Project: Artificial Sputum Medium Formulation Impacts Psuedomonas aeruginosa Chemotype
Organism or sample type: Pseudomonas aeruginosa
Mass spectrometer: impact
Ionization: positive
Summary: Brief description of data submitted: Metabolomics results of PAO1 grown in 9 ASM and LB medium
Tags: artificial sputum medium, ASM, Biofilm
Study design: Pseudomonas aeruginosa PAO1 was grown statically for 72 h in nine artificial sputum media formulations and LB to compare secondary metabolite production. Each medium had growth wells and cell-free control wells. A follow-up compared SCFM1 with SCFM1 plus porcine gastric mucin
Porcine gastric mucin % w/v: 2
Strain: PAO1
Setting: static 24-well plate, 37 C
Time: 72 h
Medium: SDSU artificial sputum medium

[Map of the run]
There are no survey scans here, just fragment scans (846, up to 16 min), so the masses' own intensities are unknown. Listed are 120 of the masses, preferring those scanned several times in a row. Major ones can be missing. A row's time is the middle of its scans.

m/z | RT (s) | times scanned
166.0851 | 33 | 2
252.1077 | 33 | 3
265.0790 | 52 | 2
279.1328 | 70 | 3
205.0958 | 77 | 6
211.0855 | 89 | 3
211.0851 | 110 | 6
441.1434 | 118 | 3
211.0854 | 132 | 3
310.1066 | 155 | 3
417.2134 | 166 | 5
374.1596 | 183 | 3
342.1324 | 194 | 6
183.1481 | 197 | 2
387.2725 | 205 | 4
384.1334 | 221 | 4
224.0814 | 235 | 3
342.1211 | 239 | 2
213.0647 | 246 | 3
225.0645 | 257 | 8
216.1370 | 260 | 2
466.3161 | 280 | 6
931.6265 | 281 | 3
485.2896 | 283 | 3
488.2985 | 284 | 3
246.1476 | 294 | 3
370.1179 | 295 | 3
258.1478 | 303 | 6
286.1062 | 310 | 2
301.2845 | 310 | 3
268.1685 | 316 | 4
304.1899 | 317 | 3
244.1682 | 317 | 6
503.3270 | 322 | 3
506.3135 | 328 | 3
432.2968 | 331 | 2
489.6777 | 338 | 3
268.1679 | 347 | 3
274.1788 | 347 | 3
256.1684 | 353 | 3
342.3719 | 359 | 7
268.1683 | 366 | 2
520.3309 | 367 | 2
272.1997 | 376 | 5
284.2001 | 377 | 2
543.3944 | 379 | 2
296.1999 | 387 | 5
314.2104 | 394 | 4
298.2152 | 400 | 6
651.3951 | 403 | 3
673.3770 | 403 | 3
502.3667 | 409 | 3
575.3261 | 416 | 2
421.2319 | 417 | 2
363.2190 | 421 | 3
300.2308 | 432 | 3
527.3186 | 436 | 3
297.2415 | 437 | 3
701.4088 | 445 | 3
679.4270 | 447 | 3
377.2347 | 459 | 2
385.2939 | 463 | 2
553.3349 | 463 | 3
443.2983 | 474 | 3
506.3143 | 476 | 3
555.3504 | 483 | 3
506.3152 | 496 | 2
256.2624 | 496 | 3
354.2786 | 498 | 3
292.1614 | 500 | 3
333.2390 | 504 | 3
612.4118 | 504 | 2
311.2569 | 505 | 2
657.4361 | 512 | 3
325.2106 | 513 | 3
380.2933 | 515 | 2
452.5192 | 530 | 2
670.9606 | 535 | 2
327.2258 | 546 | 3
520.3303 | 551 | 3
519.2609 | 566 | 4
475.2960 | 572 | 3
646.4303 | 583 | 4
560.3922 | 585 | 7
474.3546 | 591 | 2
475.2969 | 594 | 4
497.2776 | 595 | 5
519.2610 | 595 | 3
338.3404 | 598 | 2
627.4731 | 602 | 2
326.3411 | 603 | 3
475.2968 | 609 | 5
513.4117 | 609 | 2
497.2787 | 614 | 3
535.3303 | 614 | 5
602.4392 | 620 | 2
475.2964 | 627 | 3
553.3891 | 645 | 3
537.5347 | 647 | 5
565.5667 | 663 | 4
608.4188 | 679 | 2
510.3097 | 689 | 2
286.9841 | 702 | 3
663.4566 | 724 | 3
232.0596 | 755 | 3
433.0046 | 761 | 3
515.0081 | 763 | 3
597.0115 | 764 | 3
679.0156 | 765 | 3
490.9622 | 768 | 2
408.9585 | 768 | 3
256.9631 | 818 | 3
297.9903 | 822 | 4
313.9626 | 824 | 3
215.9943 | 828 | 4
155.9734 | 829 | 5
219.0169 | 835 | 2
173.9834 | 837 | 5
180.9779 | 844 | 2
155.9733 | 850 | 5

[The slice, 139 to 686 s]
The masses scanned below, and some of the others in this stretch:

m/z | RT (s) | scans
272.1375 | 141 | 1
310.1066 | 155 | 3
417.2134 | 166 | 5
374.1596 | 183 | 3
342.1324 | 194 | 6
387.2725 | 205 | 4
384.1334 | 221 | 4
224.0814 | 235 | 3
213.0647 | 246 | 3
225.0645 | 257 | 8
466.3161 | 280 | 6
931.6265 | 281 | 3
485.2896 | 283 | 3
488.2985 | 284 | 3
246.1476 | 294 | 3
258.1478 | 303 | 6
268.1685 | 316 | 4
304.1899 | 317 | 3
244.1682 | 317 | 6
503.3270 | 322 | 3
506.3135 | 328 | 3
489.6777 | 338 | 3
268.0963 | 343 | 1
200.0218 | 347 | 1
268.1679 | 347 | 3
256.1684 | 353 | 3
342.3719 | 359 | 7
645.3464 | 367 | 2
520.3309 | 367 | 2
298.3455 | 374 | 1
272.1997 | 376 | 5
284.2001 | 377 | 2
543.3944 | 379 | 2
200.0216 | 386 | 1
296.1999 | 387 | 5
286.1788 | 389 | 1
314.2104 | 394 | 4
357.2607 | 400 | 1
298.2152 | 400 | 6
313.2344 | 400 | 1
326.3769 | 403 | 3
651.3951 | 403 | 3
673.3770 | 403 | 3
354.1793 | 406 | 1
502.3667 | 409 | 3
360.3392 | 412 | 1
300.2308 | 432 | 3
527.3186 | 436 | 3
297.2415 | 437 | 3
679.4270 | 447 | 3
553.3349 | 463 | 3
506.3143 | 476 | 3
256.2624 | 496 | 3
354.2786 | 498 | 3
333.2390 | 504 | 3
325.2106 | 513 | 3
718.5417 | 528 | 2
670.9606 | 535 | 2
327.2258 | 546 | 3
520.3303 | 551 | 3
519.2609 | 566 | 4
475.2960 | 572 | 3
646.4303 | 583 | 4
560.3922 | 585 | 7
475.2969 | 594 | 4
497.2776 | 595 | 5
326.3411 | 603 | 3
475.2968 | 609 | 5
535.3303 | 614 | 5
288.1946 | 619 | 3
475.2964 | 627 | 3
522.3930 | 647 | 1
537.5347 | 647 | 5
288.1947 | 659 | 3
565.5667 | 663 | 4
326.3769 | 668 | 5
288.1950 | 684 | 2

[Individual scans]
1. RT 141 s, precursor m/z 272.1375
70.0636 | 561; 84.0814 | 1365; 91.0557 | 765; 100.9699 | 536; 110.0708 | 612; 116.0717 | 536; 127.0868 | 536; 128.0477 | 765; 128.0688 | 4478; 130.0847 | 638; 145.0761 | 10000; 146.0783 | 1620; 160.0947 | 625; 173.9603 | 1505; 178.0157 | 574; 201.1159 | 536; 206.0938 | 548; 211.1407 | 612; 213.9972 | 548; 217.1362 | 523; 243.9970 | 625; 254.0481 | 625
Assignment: Likely formula C15H17N3O2 ([M+H]+, ion C15H18N3O2+).
Peaks: 110.0708 C5H8N3+; 127.0868 C6H11N2O+; 130.0847 C6H12NO2+; 145.0761 C9H9N2+

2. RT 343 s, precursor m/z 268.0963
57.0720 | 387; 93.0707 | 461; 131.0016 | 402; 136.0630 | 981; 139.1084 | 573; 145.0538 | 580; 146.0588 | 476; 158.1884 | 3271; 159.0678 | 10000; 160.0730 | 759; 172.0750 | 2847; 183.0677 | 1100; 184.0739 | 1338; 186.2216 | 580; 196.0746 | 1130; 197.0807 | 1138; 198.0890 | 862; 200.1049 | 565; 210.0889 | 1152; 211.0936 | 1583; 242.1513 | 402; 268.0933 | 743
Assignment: Likely formula C16H13NO3 ([M+H]+, ion C16H14NO3+). This scan alone may not settle the call.
Structure candidates, most likely first: 0.09 Coumarin 343, O=C(O)c1cc2cc3c4c(c2oc1=O)CCCN4CCC3 as [M+H-H2O]+; 0.04 COc1cccc(-c2cc(=O)c3ccccc3o2)c1N as [M+H]+; 0.87 not listed
Peaks: 146.0588 C9H8NO+; 159.0678 C10H9NO+•; 172.0750 C11H10NO+ (loss of C5H4O2); 183.0677 C12H9NO+•; 196.0746 C13H10NO+ (loss of C3H4O2); 268.0933 C16H14NO3+ (precursor)

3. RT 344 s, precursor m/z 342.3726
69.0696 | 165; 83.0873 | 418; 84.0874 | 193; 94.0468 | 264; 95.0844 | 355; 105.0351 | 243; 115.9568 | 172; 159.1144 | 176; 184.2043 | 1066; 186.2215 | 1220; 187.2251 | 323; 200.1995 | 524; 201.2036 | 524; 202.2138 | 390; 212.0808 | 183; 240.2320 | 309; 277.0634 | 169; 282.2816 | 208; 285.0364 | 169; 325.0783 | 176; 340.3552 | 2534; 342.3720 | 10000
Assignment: Best ion formula, uncertain: C22H48NO+. This scan alone may not settle the call.

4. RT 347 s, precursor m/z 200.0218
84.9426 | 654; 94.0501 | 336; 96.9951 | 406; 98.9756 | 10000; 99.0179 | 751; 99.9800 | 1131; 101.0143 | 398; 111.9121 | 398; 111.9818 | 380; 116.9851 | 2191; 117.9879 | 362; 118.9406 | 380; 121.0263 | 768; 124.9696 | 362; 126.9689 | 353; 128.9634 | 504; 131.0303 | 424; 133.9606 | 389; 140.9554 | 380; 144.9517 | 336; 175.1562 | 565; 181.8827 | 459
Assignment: Reads as inorganic or metal-containing ion.

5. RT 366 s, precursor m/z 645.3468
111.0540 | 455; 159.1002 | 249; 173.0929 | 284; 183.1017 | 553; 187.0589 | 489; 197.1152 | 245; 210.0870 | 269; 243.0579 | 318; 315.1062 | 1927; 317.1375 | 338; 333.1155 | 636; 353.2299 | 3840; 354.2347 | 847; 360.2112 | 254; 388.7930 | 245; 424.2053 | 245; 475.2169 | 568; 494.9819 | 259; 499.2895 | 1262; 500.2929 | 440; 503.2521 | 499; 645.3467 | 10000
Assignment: Precursor loses C6H10O4 to 499.2895. Small ions: 111.0540 C5H7N2O+.

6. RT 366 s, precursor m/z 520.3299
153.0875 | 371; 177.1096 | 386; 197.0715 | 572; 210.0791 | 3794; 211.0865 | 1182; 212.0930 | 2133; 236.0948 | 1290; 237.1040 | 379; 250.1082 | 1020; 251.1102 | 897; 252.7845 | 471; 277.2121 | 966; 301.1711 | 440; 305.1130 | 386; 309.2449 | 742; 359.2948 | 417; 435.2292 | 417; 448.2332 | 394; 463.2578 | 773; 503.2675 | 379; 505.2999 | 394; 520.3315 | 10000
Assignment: Best ion formula, uncertain: C22H50NO12+. This spectrum alone may not be enough to confirm it.

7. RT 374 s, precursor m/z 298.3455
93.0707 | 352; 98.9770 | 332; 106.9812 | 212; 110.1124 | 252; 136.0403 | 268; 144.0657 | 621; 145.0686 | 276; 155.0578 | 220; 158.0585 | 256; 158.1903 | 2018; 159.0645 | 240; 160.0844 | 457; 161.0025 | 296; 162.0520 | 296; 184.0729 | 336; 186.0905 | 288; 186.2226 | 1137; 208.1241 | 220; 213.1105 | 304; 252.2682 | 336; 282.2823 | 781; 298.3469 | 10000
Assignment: Best ion formula, uncertain: C20H44N+.

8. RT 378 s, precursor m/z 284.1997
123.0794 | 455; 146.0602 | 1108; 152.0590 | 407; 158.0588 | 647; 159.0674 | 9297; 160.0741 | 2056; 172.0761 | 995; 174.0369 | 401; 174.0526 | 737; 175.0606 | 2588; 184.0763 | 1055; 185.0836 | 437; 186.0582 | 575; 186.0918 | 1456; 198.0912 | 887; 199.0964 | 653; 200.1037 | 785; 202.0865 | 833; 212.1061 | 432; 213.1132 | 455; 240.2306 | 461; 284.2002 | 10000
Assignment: Likely formula C19H25NO ([M+H]+, ion C19H26NO+). Likely class: Quinolines and derivatives.
Structure candidates for C19H25NO [M+H]+, most likely first: 0.13 CCCCCCCCC=Cc1cc(=O)c2ccccc2[nH]1 (in silico); 0.03 3-methyl-2-[(E)-non-1-enyl]-1H-quinolin-4-one, CCCCCCCC=Cc1[nH]c2ccccc2c(=O)c1C; 0.84 not listed
Peaks: 123.0794 C8H11O+; 146.0602 C9H8NO+; 158.0588 C10H8NO+; 159.0674 C10H9NO+•; 160.0741 C10H10NO+; 198.0912 C13H12NO+ (loss of C6H14); 212.1061 C14H14NO+ (loss of C5H12); 284.2002 C19H26NO+ (precursor)

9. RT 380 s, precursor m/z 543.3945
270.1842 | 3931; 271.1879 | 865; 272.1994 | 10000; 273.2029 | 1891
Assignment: Best ion formula, uncertain: C36H51N2O2+.
Peaks: 270.1842 C18H24NO+; 272.1994 C18H26NO+

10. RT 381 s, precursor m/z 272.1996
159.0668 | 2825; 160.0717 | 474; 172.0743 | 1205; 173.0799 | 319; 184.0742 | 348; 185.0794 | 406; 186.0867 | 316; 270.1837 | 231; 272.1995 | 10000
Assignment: Likely 2-Nonylquinolin-4(1h)-One, CCCCCCCCCc1cc(=O)c2ccccc2[nH]1 or a close isomer (C18H25NO, [M+H]+). Likely class: Quinolines and derivatives.
Structure candidates for C18H25NO [M+H]+, most likely first: 0.33 2-Nonylquinolin-4(1h)-One, CCCCCCCCCc1cc(=O)c2ccccc2[nH]1; 0.04 3-methyl-2-octyl-1H-quinolin-4-one, CCCCCCCCc1[nH]c2ccccc2c(=O)c1C; 0.63 not listed
Peaks: 159.0668 C10H9NO+•; 172.0743 C11H10NO+; 272.1995 C18H26NO+ (precursor)

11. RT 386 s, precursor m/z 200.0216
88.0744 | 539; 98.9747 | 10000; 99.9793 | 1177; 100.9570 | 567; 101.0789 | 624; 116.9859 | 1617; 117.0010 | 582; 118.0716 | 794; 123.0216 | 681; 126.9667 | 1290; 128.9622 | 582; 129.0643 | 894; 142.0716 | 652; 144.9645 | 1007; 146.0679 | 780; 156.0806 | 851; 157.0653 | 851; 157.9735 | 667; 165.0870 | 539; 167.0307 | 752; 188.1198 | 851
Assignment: Reads as inorganic or metal-containing ion. This scan alone may not settle the call.

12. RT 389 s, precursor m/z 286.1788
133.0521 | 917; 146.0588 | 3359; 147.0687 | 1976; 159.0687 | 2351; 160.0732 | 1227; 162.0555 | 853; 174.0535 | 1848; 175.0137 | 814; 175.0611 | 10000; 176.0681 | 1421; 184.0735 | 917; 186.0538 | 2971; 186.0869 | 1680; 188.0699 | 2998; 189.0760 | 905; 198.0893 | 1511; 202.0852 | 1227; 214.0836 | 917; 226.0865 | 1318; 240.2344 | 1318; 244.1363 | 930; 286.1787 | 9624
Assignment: Likely formula C18H23NO2 ([M+H]+, ion C18H24NO2+). Likely class: Quinolines and derivatives.
Peaks: 146.0588 C9H8NO+; 174.0535 C10H8NO2+; 175.0611 C10H9NO2+•; 186.0538 C11H8NO2+; 188.0699 C11H10NO2+ (loss of C7H14); 198.0893 C13H12NO+ (loss of C5H12O); 202.0852 C12H12NO2+ (loss of C6H12); 286.1787 C18H24NO2+ (precursor)

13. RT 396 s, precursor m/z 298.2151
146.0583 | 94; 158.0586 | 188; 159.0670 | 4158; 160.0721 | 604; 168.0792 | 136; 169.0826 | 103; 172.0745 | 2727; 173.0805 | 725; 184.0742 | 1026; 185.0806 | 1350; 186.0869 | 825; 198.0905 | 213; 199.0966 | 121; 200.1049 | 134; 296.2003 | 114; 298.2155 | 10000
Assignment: [M+H]+ of C20H27NO; a weak lead is CCCCCCCCC=CCc1cc(=O)c2ccccc2[nH]1 or something close to it. Likely class: Quinolines and derivatives.
Peaks: 158.0586 C10H8NO+; 159.0670 C10H9NO+•; 172.0745 C11H10NO+; 198.0905 C13H12NO+; 298.2155 C20H28NO+ (precursor)

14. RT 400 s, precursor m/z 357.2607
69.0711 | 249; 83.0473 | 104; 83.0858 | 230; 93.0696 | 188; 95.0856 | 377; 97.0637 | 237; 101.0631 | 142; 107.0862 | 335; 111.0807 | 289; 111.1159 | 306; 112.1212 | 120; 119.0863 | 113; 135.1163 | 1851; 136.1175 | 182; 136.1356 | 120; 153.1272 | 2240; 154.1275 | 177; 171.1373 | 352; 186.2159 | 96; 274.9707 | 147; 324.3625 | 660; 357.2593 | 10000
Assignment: Likely formula C20H36O5 ([M+H]+, ion C20H37O5+). This scan alone may not settle the call.
Peaks: 83.0858 C6H11+; 93.0696 C7H9+; 95.0856 C7H11+; 97.0637 C6H9O+; 111.0807 C7H11O+; 111.1159 C8H15+; 135.1163 C10H15+; 153.1272 C10H17O+; 171.1373 C10H19O2+; 357.2593 C20H37O5+ (precursor)

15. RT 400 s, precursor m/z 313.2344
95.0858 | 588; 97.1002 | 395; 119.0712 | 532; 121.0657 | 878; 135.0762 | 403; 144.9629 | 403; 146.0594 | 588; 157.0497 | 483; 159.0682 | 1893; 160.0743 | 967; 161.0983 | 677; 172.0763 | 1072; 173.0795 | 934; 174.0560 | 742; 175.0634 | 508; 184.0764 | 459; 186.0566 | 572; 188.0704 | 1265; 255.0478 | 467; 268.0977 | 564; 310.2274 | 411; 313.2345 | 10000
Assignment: Small ions: 97.1002 C7H13+, 95.0858 C7H11+.

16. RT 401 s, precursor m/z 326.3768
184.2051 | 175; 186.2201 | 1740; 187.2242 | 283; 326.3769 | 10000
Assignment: Likely Didecyl-dimethylammonium, CCCCCCCCCC[N+](C)(C)CCCCCCCCCC or a close isomer (C22H48N, [M]+). Likely class: Organonitrogen compounds.
Peaks: 184.2051 C12H26N+; 186.2201 C12H28N+; 326.3769 C22H48N+ (precursor)

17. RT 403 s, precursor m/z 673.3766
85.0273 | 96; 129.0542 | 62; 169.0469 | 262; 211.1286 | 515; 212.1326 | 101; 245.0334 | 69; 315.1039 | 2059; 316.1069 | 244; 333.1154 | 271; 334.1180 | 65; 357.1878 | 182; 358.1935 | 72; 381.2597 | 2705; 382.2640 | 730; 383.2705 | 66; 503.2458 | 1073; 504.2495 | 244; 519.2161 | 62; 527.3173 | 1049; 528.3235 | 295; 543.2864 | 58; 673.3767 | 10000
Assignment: [M+Na]+ of C32H58O13; a weak lead is Rha-Rha-C10-C10, CCCCCCCC(CC(=O)O)OC(=O)CC(CCCCCCC)OC1OC(C)C(O)C(O)C1OC1OC(C)C(O)C(O)C1O or something close to it. Likely class: Fatty Acyls.
Peaks: 169.0469 C6H10NaO4+; 211.1286 C10H20NaO3+; 673.3767 C32H58NaO13+ (precursor)

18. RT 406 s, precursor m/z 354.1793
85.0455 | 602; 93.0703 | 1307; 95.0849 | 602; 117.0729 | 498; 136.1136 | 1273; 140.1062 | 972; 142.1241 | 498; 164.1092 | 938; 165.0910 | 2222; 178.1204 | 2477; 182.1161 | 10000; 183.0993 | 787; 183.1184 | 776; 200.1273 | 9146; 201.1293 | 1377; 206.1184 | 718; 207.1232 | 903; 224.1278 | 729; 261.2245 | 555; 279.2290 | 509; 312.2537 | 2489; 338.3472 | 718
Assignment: Likely formula C20H23N3O3 ([M+H]+, ion C20H24N3O3+).
Peaks: 93.0703 C7H9+; 95.0849 C7H11+; 140.1062 C8H14NO+; 165.0910 C10H13O2+; 182.1161 C10H16NO2+; 200.1273 C10H18NO3+; 224.1278 C12H18NO3+

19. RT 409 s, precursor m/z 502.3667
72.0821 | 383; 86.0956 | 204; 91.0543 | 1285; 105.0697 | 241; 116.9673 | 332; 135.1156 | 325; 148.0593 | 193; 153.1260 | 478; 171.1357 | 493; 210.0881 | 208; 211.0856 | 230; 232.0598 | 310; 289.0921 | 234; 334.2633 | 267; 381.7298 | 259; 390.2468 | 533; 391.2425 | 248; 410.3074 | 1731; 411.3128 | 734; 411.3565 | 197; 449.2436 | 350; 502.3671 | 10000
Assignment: Best ion formula, uncertain: C34H48NO2+. This scan alone may not settle the call.

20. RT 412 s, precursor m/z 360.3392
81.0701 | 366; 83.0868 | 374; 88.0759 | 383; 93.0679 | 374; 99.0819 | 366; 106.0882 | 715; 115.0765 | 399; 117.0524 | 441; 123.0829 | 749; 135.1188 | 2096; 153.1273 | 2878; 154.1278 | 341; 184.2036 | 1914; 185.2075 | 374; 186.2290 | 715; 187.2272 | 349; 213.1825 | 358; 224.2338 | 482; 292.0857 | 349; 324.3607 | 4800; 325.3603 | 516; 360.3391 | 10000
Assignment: Small ions: 153.1273 C10H17O+, 88.0759 C4H10NO+, 81.0701 C6H9+.

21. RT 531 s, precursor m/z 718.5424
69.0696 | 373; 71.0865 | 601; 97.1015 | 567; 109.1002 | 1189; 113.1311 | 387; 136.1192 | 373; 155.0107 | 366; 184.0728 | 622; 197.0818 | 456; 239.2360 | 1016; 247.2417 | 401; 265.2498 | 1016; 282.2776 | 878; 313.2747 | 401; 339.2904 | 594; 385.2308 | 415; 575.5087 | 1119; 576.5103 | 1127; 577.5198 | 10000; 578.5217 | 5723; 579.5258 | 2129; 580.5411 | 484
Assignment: Small ions: 109.1002 C8H13+, 97.1015 C7H13+.

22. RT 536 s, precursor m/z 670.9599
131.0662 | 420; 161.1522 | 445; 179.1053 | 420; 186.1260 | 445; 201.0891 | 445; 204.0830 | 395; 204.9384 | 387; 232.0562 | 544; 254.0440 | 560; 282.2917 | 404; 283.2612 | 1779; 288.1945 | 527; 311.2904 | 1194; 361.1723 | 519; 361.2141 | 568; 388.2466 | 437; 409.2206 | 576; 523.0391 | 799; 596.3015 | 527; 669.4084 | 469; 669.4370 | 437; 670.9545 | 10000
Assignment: Small ions: 161.1522 C9H21O2+.

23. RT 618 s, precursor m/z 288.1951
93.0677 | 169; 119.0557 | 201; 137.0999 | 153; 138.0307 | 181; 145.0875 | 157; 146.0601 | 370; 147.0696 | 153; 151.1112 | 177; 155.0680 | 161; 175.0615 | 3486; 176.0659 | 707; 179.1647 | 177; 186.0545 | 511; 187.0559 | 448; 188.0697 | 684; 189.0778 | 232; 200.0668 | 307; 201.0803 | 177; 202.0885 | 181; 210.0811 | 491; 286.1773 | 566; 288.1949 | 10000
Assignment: Composition C18H26NO2+; not identified further. Likely class: Quinolines and derivatives.
Peaks: 146.0601 C9H8NO+; 151.1112 C10H15O+; 175.0615 C10H9NO2+•; 188.0697 C11H10NO2+; 288.1949 C18H26NO2+ (precursor)

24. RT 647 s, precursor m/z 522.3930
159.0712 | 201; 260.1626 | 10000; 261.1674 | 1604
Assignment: Best ion formula, uncertain: C34H52NO3+.
Peaks: 260.1626 C16H22NO2+

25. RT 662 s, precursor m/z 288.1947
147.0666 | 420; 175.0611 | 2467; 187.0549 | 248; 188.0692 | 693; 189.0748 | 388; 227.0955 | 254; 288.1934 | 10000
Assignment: Composition C18H26NO2+; not identified further. Likely class: Quinolines and derivatives.
Peaks: 147.0666 C9H9NO+•; 175.0611 C10H9NO2+•; 188.0692 C11H10NO2+; 288.1934 C18H26NO2+ (precursor)

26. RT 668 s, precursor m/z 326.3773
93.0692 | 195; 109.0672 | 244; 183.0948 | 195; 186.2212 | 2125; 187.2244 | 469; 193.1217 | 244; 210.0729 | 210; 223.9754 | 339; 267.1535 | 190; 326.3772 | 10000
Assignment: [M]+ of C22H48N: Didecyl-dimethylammonium, CCCCCCCCCC[N+](C)(C)CCCCCCCCCC, or an isomer much like it. Likely class: Organonitrogen compounds.
Peaks: 186.2212 C12H28N+; 326.3772 C22H48N+ (precursor)

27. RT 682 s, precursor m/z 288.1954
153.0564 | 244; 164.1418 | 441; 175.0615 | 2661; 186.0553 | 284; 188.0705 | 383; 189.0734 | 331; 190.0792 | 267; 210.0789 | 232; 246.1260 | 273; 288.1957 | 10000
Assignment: Composition C18H26NO2+; not identified further. Likely class: Quinolines and derivatives.
Peaks: 164.1418 C11H18N+; 175.0615 C10H9NO2+•; 188.0705 C11H10NO2+; 288.1957 C18H26NO2+ (precursor)

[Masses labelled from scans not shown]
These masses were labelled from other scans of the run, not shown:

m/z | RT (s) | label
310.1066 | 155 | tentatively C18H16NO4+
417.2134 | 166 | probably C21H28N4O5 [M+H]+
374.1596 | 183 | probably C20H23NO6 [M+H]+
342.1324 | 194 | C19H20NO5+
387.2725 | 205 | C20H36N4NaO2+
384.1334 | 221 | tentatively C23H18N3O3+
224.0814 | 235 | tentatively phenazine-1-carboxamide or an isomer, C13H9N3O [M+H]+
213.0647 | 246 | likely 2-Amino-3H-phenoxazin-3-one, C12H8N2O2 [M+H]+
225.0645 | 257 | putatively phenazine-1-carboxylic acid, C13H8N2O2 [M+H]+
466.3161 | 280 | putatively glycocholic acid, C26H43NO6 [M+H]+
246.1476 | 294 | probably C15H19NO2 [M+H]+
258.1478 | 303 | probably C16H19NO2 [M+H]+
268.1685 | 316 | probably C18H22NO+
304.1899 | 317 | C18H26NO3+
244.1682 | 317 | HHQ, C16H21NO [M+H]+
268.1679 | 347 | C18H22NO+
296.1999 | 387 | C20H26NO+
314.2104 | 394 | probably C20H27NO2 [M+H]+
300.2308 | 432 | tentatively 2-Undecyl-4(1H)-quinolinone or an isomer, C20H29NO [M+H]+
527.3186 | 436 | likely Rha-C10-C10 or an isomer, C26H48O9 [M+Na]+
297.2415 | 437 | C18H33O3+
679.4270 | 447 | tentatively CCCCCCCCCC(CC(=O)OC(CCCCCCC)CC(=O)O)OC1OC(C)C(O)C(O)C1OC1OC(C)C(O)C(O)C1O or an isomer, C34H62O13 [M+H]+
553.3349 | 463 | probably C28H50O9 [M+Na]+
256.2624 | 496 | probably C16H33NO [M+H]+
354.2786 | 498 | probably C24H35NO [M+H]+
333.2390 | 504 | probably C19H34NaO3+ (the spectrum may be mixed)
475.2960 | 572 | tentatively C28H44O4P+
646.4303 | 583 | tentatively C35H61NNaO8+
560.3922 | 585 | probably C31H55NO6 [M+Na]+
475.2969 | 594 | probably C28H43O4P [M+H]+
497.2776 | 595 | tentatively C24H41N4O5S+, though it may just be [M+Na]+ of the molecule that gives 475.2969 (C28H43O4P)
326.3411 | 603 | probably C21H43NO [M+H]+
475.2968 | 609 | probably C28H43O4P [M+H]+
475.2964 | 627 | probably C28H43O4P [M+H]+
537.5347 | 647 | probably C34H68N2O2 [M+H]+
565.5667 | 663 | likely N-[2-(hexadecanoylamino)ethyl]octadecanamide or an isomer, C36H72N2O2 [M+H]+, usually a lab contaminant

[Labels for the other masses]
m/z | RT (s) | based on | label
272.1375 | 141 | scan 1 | probably C15H17N3O2 [M+H]+
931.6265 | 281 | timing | probably [2M+H]+ of the molecule that gives 466.3161 (putatively glycocholic acid)
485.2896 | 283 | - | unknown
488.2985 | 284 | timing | probably [M+Na]+ of the molecule that gives 466.3161 (putatively glycocholic acid)
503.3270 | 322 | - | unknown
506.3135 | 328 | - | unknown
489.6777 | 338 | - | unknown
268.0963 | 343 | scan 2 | probably C16H13NO3 [M+H]+
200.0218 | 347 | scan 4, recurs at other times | probably an inorganic or metal-containing ion (perhaps background, or a peak's tail)
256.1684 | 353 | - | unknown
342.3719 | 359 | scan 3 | tentatively C22H48NO+
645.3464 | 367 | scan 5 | unknown
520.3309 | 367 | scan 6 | tentatively C22H50NO12+
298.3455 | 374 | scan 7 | tentatively C20H44N+
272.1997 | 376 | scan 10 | likely 2-Nonylquinolin-4(1h)-One or an isomer, C18H25NO [M+H]+
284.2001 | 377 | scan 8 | probably C19H25NO [M+H]+
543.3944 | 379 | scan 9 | tentatively C36H51N2O2+
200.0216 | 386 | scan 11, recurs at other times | probably an inorganic or metal-containing ion (perhaps background, or a peak's tail)
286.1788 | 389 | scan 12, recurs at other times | probably C18H23NO2 [M+H]+ (perhaps background, or a peak's tail)
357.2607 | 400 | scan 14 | probably C20H36O5 [M+H]+
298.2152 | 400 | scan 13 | tentatively CCCCCCCCC=CCc1cc(=O)c2ccccc2[nH]1 or an isomer, C20H27NO [M+H]+
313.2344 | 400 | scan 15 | unknown
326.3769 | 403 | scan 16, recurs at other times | likely Didecyl-dimethylammonium or an isomer, C22H48N [M]+, usually a lab contaminant (perhaps background, or a peak's tail)
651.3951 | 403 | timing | probably [M+H]+ of the molecule that gives 673.3770 (tentatively Rha-Rha-C10-C10 or an isomer)
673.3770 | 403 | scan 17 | tentatively Rha-Rha-C10-C10 or an isomer, C32H58O13 [M+Na]+
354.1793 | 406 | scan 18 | probably C20H23N3O3 [M+H]+
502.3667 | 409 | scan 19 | tentatively C34H48NO2+
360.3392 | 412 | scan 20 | unknown
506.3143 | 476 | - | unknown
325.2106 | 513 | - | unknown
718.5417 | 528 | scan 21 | unknown
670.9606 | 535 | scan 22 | unknown
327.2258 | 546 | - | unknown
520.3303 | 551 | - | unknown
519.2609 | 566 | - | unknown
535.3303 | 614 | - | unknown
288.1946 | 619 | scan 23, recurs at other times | C18H26NO2+ (perhaps background, or a peak's tail)
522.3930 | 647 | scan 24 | tentatively C34H52NO3+
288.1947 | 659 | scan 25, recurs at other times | C18H26NO2+ (perhaps background, or a peak's tail)
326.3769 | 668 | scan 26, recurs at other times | Didecyl-dimethylammonium or an isomer, C22H48N [M]+, usually a lab contaminant (perhaps background, or a peak's tail)
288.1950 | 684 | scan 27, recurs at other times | C18H26NO2+ (perhaps background, or a peak's tail)

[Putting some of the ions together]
- At 280 s, 3 masses probably come from one molecule, putatively glycocholic acid (C26H43NO6): 466.3161 [M+H]+, 488.2985 [M+Na]+ and 931.6265 [2M+H]+.
- At 403 s, 2 masses probably come from one molecule, tentatively Rha-Rha-C10-C10 or an isomer (C32H58O13): 673.3770 [M+Na]+ and 651.3951 [M+H]+.